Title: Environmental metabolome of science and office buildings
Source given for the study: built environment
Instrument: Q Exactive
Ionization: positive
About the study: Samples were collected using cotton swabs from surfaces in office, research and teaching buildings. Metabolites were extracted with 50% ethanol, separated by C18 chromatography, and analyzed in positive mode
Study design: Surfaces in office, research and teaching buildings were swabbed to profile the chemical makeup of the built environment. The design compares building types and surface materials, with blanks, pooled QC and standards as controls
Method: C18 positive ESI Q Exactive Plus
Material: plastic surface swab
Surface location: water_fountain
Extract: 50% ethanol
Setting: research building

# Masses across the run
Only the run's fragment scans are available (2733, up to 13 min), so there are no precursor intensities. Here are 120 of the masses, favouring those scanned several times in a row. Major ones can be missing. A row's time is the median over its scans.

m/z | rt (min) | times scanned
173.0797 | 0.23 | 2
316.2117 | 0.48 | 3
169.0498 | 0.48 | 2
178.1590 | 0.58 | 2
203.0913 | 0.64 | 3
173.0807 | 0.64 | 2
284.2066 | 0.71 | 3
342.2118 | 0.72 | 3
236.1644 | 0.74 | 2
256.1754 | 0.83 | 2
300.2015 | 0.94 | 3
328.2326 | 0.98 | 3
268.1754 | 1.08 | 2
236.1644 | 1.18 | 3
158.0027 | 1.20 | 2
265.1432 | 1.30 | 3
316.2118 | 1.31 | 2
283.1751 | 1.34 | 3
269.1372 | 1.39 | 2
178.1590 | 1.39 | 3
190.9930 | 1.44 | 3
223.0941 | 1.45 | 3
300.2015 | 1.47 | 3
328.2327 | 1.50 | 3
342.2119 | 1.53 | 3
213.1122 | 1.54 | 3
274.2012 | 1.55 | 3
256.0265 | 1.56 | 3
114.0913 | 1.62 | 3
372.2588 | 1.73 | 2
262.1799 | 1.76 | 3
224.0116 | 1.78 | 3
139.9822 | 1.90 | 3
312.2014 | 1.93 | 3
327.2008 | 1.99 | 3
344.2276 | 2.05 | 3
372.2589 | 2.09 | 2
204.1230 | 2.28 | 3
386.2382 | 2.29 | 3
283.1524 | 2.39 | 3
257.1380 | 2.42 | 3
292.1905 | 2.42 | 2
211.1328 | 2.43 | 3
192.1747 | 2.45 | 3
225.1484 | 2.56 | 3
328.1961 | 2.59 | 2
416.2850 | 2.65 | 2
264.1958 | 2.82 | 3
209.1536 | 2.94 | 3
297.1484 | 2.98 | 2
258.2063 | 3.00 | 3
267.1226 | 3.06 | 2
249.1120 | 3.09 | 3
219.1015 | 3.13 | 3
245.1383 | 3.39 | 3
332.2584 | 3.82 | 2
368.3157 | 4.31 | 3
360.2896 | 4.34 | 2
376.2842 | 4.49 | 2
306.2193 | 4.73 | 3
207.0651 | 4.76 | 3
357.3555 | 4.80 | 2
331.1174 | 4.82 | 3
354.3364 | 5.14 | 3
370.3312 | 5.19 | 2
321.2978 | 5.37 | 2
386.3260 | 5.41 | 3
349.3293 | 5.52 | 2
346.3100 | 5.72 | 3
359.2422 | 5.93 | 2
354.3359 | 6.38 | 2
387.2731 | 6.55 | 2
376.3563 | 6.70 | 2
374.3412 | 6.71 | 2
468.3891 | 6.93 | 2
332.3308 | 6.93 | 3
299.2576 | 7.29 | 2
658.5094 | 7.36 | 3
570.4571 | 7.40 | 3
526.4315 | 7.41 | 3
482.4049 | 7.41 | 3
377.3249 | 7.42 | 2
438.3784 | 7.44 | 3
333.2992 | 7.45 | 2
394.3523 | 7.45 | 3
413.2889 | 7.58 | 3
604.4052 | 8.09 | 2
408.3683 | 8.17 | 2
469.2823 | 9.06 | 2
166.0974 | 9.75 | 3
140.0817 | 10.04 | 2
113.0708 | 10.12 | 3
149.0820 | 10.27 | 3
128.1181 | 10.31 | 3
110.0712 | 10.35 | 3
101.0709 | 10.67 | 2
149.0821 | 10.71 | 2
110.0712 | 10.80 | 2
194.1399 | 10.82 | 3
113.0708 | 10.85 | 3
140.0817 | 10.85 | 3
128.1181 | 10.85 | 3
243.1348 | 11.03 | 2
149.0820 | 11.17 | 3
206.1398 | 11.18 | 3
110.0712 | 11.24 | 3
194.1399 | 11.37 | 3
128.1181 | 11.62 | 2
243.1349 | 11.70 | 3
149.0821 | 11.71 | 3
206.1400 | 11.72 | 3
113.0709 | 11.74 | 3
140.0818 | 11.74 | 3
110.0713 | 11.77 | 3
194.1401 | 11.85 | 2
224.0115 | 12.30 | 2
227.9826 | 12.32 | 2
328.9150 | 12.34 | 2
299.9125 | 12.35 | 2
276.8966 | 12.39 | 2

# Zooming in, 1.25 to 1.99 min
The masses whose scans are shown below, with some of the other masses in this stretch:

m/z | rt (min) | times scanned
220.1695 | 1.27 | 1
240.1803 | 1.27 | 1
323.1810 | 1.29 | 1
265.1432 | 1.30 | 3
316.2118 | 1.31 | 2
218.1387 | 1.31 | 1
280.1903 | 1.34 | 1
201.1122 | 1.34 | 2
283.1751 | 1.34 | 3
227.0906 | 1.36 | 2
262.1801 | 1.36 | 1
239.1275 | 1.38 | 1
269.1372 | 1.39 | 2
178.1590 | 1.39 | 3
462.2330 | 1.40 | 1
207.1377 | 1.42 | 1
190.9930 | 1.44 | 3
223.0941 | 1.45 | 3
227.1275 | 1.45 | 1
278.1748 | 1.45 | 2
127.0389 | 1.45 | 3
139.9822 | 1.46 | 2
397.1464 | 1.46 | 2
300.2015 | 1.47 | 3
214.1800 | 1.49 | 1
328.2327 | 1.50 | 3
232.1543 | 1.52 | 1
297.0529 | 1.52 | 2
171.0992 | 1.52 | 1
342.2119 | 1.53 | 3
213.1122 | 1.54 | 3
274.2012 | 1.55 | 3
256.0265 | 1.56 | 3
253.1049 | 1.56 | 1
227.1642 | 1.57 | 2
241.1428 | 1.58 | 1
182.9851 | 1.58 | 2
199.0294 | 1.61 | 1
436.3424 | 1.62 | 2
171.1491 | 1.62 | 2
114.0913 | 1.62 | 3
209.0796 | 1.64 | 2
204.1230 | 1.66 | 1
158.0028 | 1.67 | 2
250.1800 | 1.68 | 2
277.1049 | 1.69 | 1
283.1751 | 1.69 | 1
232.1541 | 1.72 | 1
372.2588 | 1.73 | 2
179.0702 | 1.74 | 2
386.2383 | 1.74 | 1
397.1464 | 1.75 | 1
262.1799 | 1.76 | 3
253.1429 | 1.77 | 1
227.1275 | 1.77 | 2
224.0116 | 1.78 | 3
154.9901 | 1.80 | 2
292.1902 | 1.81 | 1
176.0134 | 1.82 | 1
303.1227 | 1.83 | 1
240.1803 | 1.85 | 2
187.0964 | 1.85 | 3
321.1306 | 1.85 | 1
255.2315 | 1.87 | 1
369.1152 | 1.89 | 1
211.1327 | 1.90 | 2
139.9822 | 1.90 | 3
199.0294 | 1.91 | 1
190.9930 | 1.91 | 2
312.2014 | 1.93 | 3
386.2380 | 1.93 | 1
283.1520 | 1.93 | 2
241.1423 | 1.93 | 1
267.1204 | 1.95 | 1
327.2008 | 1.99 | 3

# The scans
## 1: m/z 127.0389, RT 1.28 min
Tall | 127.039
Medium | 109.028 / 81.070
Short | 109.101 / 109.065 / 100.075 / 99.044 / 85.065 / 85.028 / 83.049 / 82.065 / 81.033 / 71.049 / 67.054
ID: Ion formula C6H7O3+; adduct and structure open.
Fragment ions:
- 71.049 C4H7O+
- 81.033 C5H5O+
- 83.049 C5H7O+
- 85.028 C4H5O2+
- 99.044 C5H7O2+
- 109.028 C6H5O2+
- 127.039 precursor

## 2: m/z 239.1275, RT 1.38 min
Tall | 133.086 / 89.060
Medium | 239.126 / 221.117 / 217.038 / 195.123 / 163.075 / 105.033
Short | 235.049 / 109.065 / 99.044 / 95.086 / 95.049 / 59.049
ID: Ion C13H19O4+, likely [M+H]+ of C13H18O4; structure open.
Fragment ions:
- 59.049 C3H7O+
- 89.060 C4H9O2+
- 95.049 C6H7O+
- 95.086 C7H11+
- 99.044 C5H7O2+
- 105.033 C7H5O+
- 109.065 C7H9O+
- 133.086 C6H13O3+
- 163.075 C10H11O2+
- 221.117 C13H17O3+
- 239.126 precursor

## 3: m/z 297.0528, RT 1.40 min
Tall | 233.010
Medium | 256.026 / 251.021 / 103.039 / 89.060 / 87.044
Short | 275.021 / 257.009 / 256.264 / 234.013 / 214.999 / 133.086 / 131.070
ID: Fragments with one fitting formula: 103.039 C4H7O3+, 89.060 C4H9O2+, 87.044 C4H7O2+. Often a marker: 89.060 (polyethylene glycol unit); isomers are possible.

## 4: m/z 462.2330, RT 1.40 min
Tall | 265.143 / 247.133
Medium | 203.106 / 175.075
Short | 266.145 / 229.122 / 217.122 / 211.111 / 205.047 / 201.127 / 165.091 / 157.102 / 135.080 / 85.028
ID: Ion C21H36NO10+, likely [M+NH4]+ of C21H32O10; structure open. Class: Prenol lipids.
Ranked candidates for C21H32O10 [M+NH4]+:
- dihydrophaseic acid 4-O-glucoside, CC(C=CC1(O)C2(C)COC1(C)CC(OC1OC(CO)C(O)C(O)C1O)C2)=CC(=O)O 43%
- CC1C2(OC3OC(CO)C(O)C(O)C3O)CC34CC(=O)OC3(CC(O)C4C)C1(C)CO2 11%
- none of these 46%
Fragment ions:
- 85.028 C4H5O2+
- 135.080 C9H11O+
- 157.102 C12H13+
- 165.091 C10H13O2+
- 175.075 C11H11O2+
- 201.127 C14H17O+
- 203.106 C13H15O2+
- 211.111 C15H15O+
- 217.122 C14H17O2+
- 229.122 C15H17O2+
- 247.133 C15H19O3+
- 265.143 C15H21O4+

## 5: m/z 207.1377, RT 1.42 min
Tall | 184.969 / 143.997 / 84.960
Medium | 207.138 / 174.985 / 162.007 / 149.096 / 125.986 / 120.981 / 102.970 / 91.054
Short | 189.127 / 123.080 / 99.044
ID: Ion formula C13H19O2+; adduct and structure open. This scan alone may not settle the call. Much of the strong signal is not assigned to this ion.

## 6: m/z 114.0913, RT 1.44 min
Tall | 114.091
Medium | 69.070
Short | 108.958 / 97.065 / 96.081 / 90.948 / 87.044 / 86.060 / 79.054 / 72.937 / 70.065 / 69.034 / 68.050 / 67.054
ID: Ion formula C6H12NO+; adduct and structure open.
Fragment ions:
- 67.054 C5H7+
- 68.050 C4H6N+
- 69.034 C4H5O+
- 69.070 C5H9+
- 70.065 C4H8N+
- 79.054 C6H7+
- 86.060 C4H8NO+
- 96.081 C6H10N+
- 97.065 C6H9O+
- 114.091 precursor

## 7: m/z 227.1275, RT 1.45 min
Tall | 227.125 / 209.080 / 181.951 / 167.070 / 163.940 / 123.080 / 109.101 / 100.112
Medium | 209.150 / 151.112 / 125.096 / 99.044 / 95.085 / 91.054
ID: Precursor loses C5H8O4 to 95.085. Fragments with one fitting formula: 151.112 C10H15O+, 125.096 C8H13O+, 123.080 C8H11O+, 109.101 C8H13+, 99.044 C5H7O2+, 95.085 C7H11+, 91.054 C7H7+. Often a marker: 91.054 (benzyl or tropylium); isomers are possible.

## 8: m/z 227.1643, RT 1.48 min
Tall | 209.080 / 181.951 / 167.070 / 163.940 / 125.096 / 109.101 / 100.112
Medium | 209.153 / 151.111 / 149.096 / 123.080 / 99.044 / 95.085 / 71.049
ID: Ion C13H23O3+, likely [M+H]+ of C13H22O3; structure open.
Fragment ions:
- 71.049 C4H7O+
- 95.085 C7H11+
- 99.044 C5H7O2+
- 109.101 C8H13+
- 123.080 C8H11O+
- 125.096 C8H13O+
- 149.096 C10H13O+
- 151.111 C10H15O+
- 209.153 C13H21O2+

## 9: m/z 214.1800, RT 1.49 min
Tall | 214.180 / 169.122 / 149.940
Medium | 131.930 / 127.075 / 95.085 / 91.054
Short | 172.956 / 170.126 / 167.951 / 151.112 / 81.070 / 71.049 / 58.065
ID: Ion formula C12H24NO2+; adduct and structure open.
Fragment ions:
- 58.065 C3H8N+
- 71.049 C4H7O+
- 81.070 C6H9+
- 91.054 C7H7+
- 95.085 C7H11+
- 127.075 C7H11O2+
- 151.112 C10H15O+
- 169.122 C10H17O2+
- 214.180 precursor

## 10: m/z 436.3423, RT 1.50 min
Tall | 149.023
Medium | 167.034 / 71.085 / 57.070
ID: Ion C26H46NO4+, likely [M+NH4]+ of C26H42O4; structure open. Class: Benzene and substituted derivatives.
Ranked candidates for C26H42O4 [M+NH4]+:
- Dinonyl phthalate, CCCCCCCCCOC(=O)c1ccccc1C(=O)OCCCCCCCCC 11%
- Octyl decyl phthalate, CCCCCCCCCCOC(=O)c1ccccc1C(=O)OCCCCCCCC 5%
- 1-O-heptyl 2-O-undecyl benzene-1,2-dicarboxylate, CCCCCCCCCCCOC(=O)c1ccccc1C(=O)OCCCCCCC 4%
- bis(2-ethylheptyl) benzene-1,2-dicarboxylate, CCCCCC(CC)COC(=O)c1ccccc1C(=O)OCC(CC)CCCCC 3%
- none of these 77%
Fragment ions:
- 57.070 C4H9+
- 71.085 C5H11+
- 149.023 C8H5O3+
- 167.034 C8H7O4+

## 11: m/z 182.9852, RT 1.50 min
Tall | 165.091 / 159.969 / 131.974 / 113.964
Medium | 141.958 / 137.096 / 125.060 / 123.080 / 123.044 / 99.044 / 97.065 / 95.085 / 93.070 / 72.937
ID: Probably not a sample metabolite as such: iron adduct ion, FeC5H7N2O2+.

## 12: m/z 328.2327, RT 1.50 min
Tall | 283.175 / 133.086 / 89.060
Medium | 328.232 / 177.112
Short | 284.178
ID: [M+NH4]+ of C14H30O7; best candidate, uncertain: CCOCCOCCOCCOCCOCCOCCO. Class: Organooxygen compounds.
Ranked candidates for C14H30O7 [M+NH4]+:
- CCOCCOCCOCCOCCOCCOCCO 63%
- none of these 37%
Fragment ions:
- 89.060 C4H9O2+
- 133.086 C6H13O3+
- 177.112 C8H17O4+
- 283.175 C12H27O7+
- 328.232 precursor

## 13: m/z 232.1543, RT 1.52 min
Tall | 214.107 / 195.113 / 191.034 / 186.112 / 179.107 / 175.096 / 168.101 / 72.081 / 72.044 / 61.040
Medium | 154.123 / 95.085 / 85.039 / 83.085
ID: Tentative composition C11H22NO4+.
Fragment ions:
- 83.085 C6H11+
- 95.085 C7H11+
- 154.123 C9H16NO+
- 168.101 C9H14NO2+
- 175.096 C8H15O4+
- 179.107 C11H15O2+
- 186.112 C9H16NO3+

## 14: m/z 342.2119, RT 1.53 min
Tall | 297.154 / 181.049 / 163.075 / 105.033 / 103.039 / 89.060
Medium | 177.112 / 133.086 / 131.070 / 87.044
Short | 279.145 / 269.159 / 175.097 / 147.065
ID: Ion C14H32NO8+, likely [M+NH4]+ of C14H28O8; structure open.
Ranked candidates for C14H28O8 [M+NH4]+:
- CCOC(=O)COCCOCCOCCOCCOCCO 12%
- none of these 88%
Fragment ions:
- 87.044 C4H7O2+
- 89.060 C4H9O2+
- 103.039 C4H7O3+
- 105.033 C7H5O+
- 131.070 C6H11O3+
- 133.086 C6H13O3+
- 147.065 C6H11O4+
- 163.075 C10H11O2+
- 175.097 C8H15O4+
- 177.112 C8H17O4+
- 181.049 C9H9O4+
- 269.159 C11H25O7+
- 297.154 C12H25O8+

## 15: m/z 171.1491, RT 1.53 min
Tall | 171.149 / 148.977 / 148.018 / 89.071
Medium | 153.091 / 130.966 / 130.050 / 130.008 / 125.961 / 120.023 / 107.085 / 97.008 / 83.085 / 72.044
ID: Tentative composition C9H19N2O+. This scan alone may not settle the call. Much of the strong signal is not assigned to this ion.

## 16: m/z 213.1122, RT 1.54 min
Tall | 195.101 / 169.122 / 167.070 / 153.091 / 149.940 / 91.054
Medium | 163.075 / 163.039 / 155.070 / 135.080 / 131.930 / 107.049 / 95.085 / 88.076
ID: Ion C11H17O4+, likely [M+H]+ of C11H16O4; structure open.
Fragment ions:
- 91.054 C7H7+
- 95.085 C7H11+
- 107.049 C7H7O+
- 135.080 C9H11O+
- 153.091 C9H13O2+
- 155.070 C8H11O3+
- 163.075 C10H11O2+
- 167.070 C9H11O3+
- 169.122 C10H17O2+
- 195.101 C11H15O3+

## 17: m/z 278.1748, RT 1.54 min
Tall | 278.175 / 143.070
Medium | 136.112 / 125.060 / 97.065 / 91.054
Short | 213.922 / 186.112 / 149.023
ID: Ion formula C16H24NO3+; adduct and structure open. Class: Benzene and substituted derivatives.
Ranked candidates for C16H24NO3 [M]+:
- C[N+](C)(CCCC(=O)CCC(=O)O)Cc1ccccc1 (in silico) 14%
- none of these 86%
Fragment ions:
- 91.054 C7H7+
- 97.065 C6H9O+
- 125.060 C7H9O2+
- 136.112 C9H14N+
- 143.070 C7H11O3+
- 149.023 C8H5O3+
- 186.112 C9H16NO3+
- 278.175 precursor

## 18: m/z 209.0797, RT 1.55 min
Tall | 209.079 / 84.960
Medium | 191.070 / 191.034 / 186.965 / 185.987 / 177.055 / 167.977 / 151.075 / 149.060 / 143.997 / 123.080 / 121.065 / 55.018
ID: Precursor loses H2O to 191.070, CH4O to 177.055, C2H4O2 to 149.060, C3H2O3 to 123.080. Fragments with one fitting formula: 151.075 C9H11O2+, 123.080 C8H11O+, 121.065 C8H9O+, 55.018 C3H3O+.

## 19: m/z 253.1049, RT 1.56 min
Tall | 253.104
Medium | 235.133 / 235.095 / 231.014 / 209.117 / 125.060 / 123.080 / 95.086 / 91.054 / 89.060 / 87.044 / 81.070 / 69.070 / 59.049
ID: Tentative composition C11H18NaO5+. This scan alone may not settle the call.
Fragment ions:
- 59.049 C3H7O+
- 69.070 C5H9+
- 81.070 C6H9+
- 87.044 C4H7O2+
- 89.060 C4H9O2+
- 91.054 C7H7+
- 95.086 C7H11+
- 123.080 C8H11O+
- 125.060 C7H9O2+
- 253.104 precursor

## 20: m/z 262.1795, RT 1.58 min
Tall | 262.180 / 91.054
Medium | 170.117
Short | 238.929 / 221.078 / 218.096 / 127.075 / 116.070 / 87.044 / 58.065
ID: Ion C16H24NO2+, likely [M]+ of C16H24NO2; structure open.
Fragment ions:
- 58.065 C3H8N+
- 87.044 C4H7O2+
- 91.054 C7H7+
- 116.070 C5H10NO2+
- 127.075 C7H11O2+
- 170.117 C9H16NO2+
- 262.180 precursor

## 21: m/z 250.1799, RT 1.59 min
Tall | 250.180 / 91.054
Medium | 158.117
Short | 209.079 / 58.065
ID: Ion C15H24NO2+, likely [M]+ of C15H24NO2; structure open. Class: Benzene and substituted derivatives.
Ranked candidates for C15H24NO2 [M]+:
- C[N+](C)(CCCCCC(=O)O)Cc1ccccc1 (in silico) 23%
- none of these 77%
Fragment ions:
- 58.065 C3H8N+
- 91.054 C7H7+
- 158.117 C8H16NO2+
- 250.180 precursor

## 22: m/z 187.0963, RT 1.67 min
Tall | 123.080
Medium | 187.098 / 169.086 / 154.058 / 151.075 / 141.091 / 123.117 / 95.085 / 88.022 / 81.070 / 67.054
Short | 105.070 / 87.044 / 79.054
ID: Ion formula C9H15O4+; adduct and structure open.
Fragment ions:
- 67.054 C5H7+
- 79.054 C6H7+
- 81.070 C6H9+
- 87.044 C4H7O2+
- 95.085 C7H11+
- 105.070 C8H9+
- 123.080 C8H11O+
- 141.091 C8H13O2+
- 151.075 C9H11O2+
- 169.086 C9H13O3+
- 187.098 precursor

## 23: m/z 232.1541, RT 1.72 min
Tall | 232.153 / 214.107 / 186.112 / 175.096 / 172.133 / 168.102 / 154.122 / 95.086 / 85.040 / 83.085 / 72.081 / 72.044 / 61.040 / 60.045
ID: Ion formula C11H22NO4+; adduct and structure open.
Fragment ions:
- 60.045 C2H6NO+
- 72.044 C3H6NO+
- 72.081 C4H10N+
- 83.085 C6H11+
- 95.086 C7H11+
- 154.122 C9H16NO+
- 168.102 C9H14NO2+
- 172.133 C9H18NO2+
- 175.096 C8H15O4+
- 186.112 C9H16NO3+
- 232.153 precursor

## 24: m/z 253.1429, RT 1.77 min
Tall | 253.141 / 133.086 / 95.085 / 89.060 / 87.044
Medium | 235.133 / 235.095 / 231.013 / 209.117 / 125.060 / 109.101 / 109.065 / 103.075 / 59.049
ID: Tentative composition C14H21O4+.
Fragment ions:
- 59.049 C3H7O+
- 87.044 C4H7O2+
- 95.085 C7H11+
- 103.075 C5H11O2+
- 109.065 C7H9O+
- 109.101 C8H13+
- 125.060 C7H9O2+
- 209.117 C12H17O3+
- 235.133 C14H19O3+
- 253.141 precursor

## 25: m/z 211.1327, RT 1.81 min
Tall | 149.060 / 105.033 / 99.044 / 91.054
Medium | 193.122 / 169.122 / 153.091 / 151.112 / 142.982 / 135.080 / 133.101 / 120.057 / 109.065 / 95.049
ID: Ion formula C12H19O3+; adduct and structure open.
Fragment ions:
- 91.054 C7H7+
- 95.049 C6H7O+
- 99.044 C5H7O2+
- 105.033 C7H5O+
- 109.065 C7H9O+
- 120.057 C8H8O+•
- 133.101 C10H13+
- 135.080 C9H11O+
- 149.060 C9H9O2+
- 151.112 C10H15O+
- 153.091 C9H13O2+
- 169.122 C10H17O2+
- 193.122 C12H17O2+

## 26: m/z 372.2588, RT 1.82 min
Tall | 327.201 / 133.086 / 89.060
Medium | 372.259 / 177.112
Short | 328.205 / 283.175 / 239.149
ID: Ion C16H38NO8+, likely [M+NH4]+ of C16H34O8; structure open. Class: Organooxygen compounds.
Ranked candidates for C16H34O8 [M+NH4]+:
- CCOCCOCCOCCOCCOCCOCCOCCO 20%
- none of these 80%
Fragment ions:
- 89.060 C4H9O2+
- 133.086 C6H13O3+
- 177.112 C8H17O4+
- 239.149 C10H23O6+
- 283.175 C12H27O7+
- 327.201 C14H31O8+
- 372.259 precursor

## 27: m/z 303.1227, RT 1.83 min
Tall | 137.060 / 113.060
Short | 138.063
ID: Ion C17H19O5+, likely [M+H]+ of C17H18O5; structure open.
Fragment ions:
- 113.060 C6H9O2+
- 137.060 C8H9O2+

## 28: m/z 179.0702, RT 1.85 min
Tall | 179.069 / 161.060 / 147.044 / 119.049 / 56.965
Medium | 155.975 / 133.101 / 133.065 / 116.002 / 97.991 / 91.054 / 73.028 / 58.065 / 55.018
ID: Ion C10H11O3+, likely [M+H]+ of C10H10O3; structure open.
Ranked candidates for C10H10O3 [M+H]+:
- Coniferyl aldehyde, COc1cc(C=CC=O)ccc1O 16%
- 3-(3-hydroxy-4-methoxyphenyl)prop-2-enal, COc1ccc(C=CC=O)cc1O 5%
- Methyl 4-hydroxycinnamate, COC(=O)C=Cc1ccc(O)cc1 5%
- none of these 74%
Fragment ions:
- 55.018 C3H3O+
- 73.028 C3H5O2+
- 91.054 C7H7+
- 119.049 C8H7O+
- 133.065 C9H9O+
- 147.044 C9H7O2+
- 161.060 C10H9O2+
- 179.069 precursor

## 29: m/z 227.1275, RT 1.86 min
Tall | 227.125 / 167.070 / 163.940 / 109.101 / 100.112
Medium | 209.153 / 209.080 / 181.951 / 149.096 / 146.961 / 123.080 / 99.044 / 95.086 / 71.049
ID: Precursor loses C5H8O4 to 95.086. Fragments with one fitting formula: 149.096 C10H13O+, 123.080 C8H11O+, 109.101 C8H13+, 99.044 C5H7O2+, 95.086 C7H11+, 71.049 C4H7O+.

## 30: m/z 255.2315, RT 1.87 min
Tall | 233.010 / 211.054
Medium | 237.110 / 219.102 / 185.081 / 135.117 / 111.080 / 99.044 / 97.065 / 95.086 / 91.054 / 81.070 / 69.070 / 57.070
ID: Ion formula C16H31O2+; adduct and structure open.
Fragment ions:
- 57.070 C4H9+
- 69.070 C5H9+
- 81.070 C6H9+
- 91.054 C7H7+
- 95.086 C7H11+
- 97.065 C6H9O+
- 99.044 C5H7O2+
- 111.080 C7H11O+
- 135.117 C10H15+

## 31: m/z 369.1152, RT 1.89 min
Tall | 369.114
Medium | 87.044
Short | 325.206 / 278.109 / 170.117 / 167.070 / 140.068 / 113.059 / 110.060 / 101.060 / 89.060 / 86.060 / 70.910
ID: Tentative composition C15H22NaO9+. This scan alone may not settle the call.
Ranked candidates for C15H22O9 [M+Na]+:
- aucubin, OCC1=CC(O)C2C=COC(OC3OC(CO)C(O)C(O)C3O)C12 22%
- none of these 78%
Fragment ions:
- 87.044 C4H7O2+
- 89.060 C4H9O2+
- 101.060 C5H9O2+
- 113.059 C6H9O2+
- 167.070 C9H11O3+
- 369.114 precursor

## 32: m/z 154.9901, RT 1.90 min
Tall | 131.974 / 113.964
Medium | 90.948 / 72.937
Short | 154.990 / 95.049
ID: Reads as inorganic or metal-containing ion.

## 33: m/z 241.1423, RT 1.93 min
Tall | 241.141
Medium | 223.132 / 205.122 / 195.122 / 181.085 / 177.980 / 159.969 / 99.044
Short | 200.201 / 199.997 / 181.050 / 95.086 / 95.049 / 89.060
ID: Precursor loses H2O to 223.132, 2 H2O to 205.122, C6H10O4 to 95.086. Fragments with one fitting formula: 99.044 C5H7O2+, 95.086 C7H11+, 95.049 C6H7O+, 89.060 C4H9O2+. Often a marker: 89.060 (polyethylene glycol unit); isomers are possible.

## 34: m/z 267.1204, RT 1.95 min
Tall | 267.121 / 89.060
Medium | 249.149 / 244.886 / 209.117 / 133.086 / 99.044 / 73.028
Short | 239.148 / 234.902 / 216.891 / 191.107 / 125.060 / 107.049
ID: Ion C12H20NaO5+, likely [M+Na]+ of C12H20O5; structure open. This scan alone may not settle the call.
Fragment ions:
- 73.028 C3H5O2+
- 89.060 C4H9O2+
- 99.044 C5H7O2+
- 107.049 C7H7O+
- 125.060 C7H9O2+
- 133.086 C6H13O3+
- 191.107 C12H15O2+
- 209.117 C12H17O3+
- 267.121 precursor

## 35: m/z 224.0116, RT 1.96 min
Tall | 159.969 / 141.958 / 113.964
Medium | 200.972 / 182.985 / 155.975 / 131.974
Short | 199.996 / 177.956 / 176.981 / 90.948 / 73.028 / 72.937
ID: Probably not a sample metabolite as such: iron adduct ion, FeC7H10N3O2+.

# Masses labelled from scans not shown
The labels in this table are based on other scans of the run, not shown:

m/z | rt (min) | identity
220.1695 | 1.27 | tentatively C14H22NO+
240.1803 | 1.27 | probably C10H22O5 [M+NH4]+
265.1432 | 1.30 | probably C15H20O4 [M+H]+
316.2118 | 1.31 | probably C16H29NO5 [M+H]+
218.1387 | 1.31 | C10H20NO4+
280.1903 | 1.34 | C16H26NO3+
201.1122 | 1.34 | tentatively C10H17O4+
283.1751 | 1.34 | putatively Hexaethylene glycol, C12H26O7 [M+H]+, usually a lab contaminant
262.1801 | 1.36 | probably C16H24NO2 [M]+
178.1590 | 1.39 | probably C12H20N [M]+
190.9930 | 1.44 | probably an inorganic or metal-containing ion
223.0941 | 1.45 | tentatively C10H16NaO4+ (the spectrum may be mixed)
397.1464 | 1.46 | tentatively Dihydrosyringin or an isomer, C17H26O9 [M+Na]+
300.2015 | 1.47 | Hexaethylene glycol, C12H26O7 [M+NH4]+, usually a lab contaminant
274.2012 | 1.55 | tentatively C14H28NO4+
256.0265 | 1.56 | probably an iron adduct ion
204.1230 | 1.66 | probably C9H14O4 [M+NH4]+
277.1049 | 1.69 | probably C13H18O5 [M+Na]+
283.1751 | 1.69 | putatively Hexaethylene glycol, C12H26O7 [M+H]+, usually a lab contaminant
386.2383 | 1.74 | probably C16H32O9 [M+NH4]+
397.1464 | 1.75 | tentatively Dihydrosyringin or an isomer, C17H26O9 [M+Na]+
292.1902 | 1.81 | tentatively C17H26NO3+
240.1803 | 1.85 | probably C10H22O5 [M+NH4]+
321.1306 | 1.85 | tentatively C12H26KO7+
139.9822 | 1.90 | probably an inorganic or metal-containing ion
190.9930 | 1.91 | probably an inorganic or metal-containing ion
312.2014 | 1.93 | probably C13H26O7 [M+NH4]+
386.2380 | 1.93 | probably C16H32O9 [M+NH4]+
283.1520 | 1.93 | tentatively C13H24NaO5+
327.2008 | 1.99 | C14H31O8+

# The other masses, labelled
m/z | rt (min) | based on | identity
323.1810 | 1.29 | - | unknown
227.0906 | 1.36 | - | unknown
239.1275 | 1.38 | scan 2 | probably C13H18O4 [M+H]+
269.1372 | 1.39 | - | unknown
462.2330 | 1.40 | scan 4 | probably C21H32O10 [M+NH4]+
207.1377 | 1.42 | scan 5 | probably C13H19O2+ (the spectrum may be mixed)
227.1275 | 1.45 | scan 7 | unknown
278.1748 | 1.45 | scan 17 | C16H24NO3+
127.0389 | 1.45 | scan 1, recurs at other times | C6H7O3+ (perhaps background, or a peak's tail)
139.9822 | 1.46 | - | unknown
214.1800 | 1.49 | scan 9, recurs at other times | C12H24NO2+ (perhaps background, or a peak's tail)
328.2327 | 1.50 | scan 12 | tentatively CCOCCOCCOCCOCCOCCOCCO, C14H30O7 [M+NH4]+, usually a lab contaminant
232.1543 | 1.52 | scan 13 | tentatively C11H22NO4+
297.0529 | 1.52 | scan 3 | unknown
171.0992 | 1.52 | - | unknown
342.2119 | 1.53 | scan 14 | probably C14H28O8 [M+NH4]+
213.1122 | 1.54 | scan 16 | probably C11H16O4 [M+H]+
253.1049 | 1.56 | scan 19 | tentatively C11H18NaO5+
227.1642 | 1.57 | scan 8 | probably C13H22O3 [M+H]+
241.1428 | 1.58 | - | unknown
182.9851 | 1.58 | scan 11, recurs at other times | probably an iron adduct ion (perhaps background, or a peak's tail)
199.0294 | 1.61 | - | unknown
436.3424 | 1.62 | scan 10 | probably C26H42O4 [M+NH4]+
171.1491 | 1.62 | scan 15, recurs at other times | tentatively C9H19N2O+ (the spectrum may be mixed) (perhaps background, or a peak's tail)
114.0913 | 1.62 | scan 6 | C6H12NO+
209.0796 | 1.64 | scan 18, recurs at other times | unknown (perhaps background, or a peak's tail)
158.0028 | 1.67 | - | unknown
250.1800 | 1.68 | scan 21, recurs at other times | probably C15H24NO2 [M]+ (perhaps background, or a peak's tail)
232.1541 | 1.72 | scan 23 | C11H22NO4+
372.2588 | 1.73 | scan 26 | probably C16H34O8 [M+NH4]+
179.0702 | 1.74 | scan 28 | probably C10H10O3 [M+H]+
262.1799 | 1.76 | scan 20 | probably C16H24NO2 [M]+
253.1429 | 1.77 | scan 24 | tentatively C14H21O4+
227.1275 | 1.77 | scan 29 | unknown
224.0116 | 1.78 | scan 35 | probably an iron adduct ion
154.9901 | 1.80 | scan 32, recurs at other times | probably an inorganic or metal-containing ion (perhaps background, or a peak's tail)
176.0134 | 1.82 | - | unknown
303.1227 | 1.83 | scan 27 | probably C17H18O5 [M+H]+
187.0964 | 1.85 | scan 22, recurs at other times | C9H15O4+ (perhaps background, or a peak's tail)
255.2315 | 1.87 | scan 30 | C16H31O2+
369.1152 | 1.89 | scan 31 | tentatively C15H22NaO9+
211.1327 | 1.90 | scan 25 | C12H19O3+
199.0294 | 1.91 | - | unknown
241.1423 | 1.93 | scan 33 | unknown
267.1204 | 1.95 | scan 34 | probably C12H20O5 [M+Na]+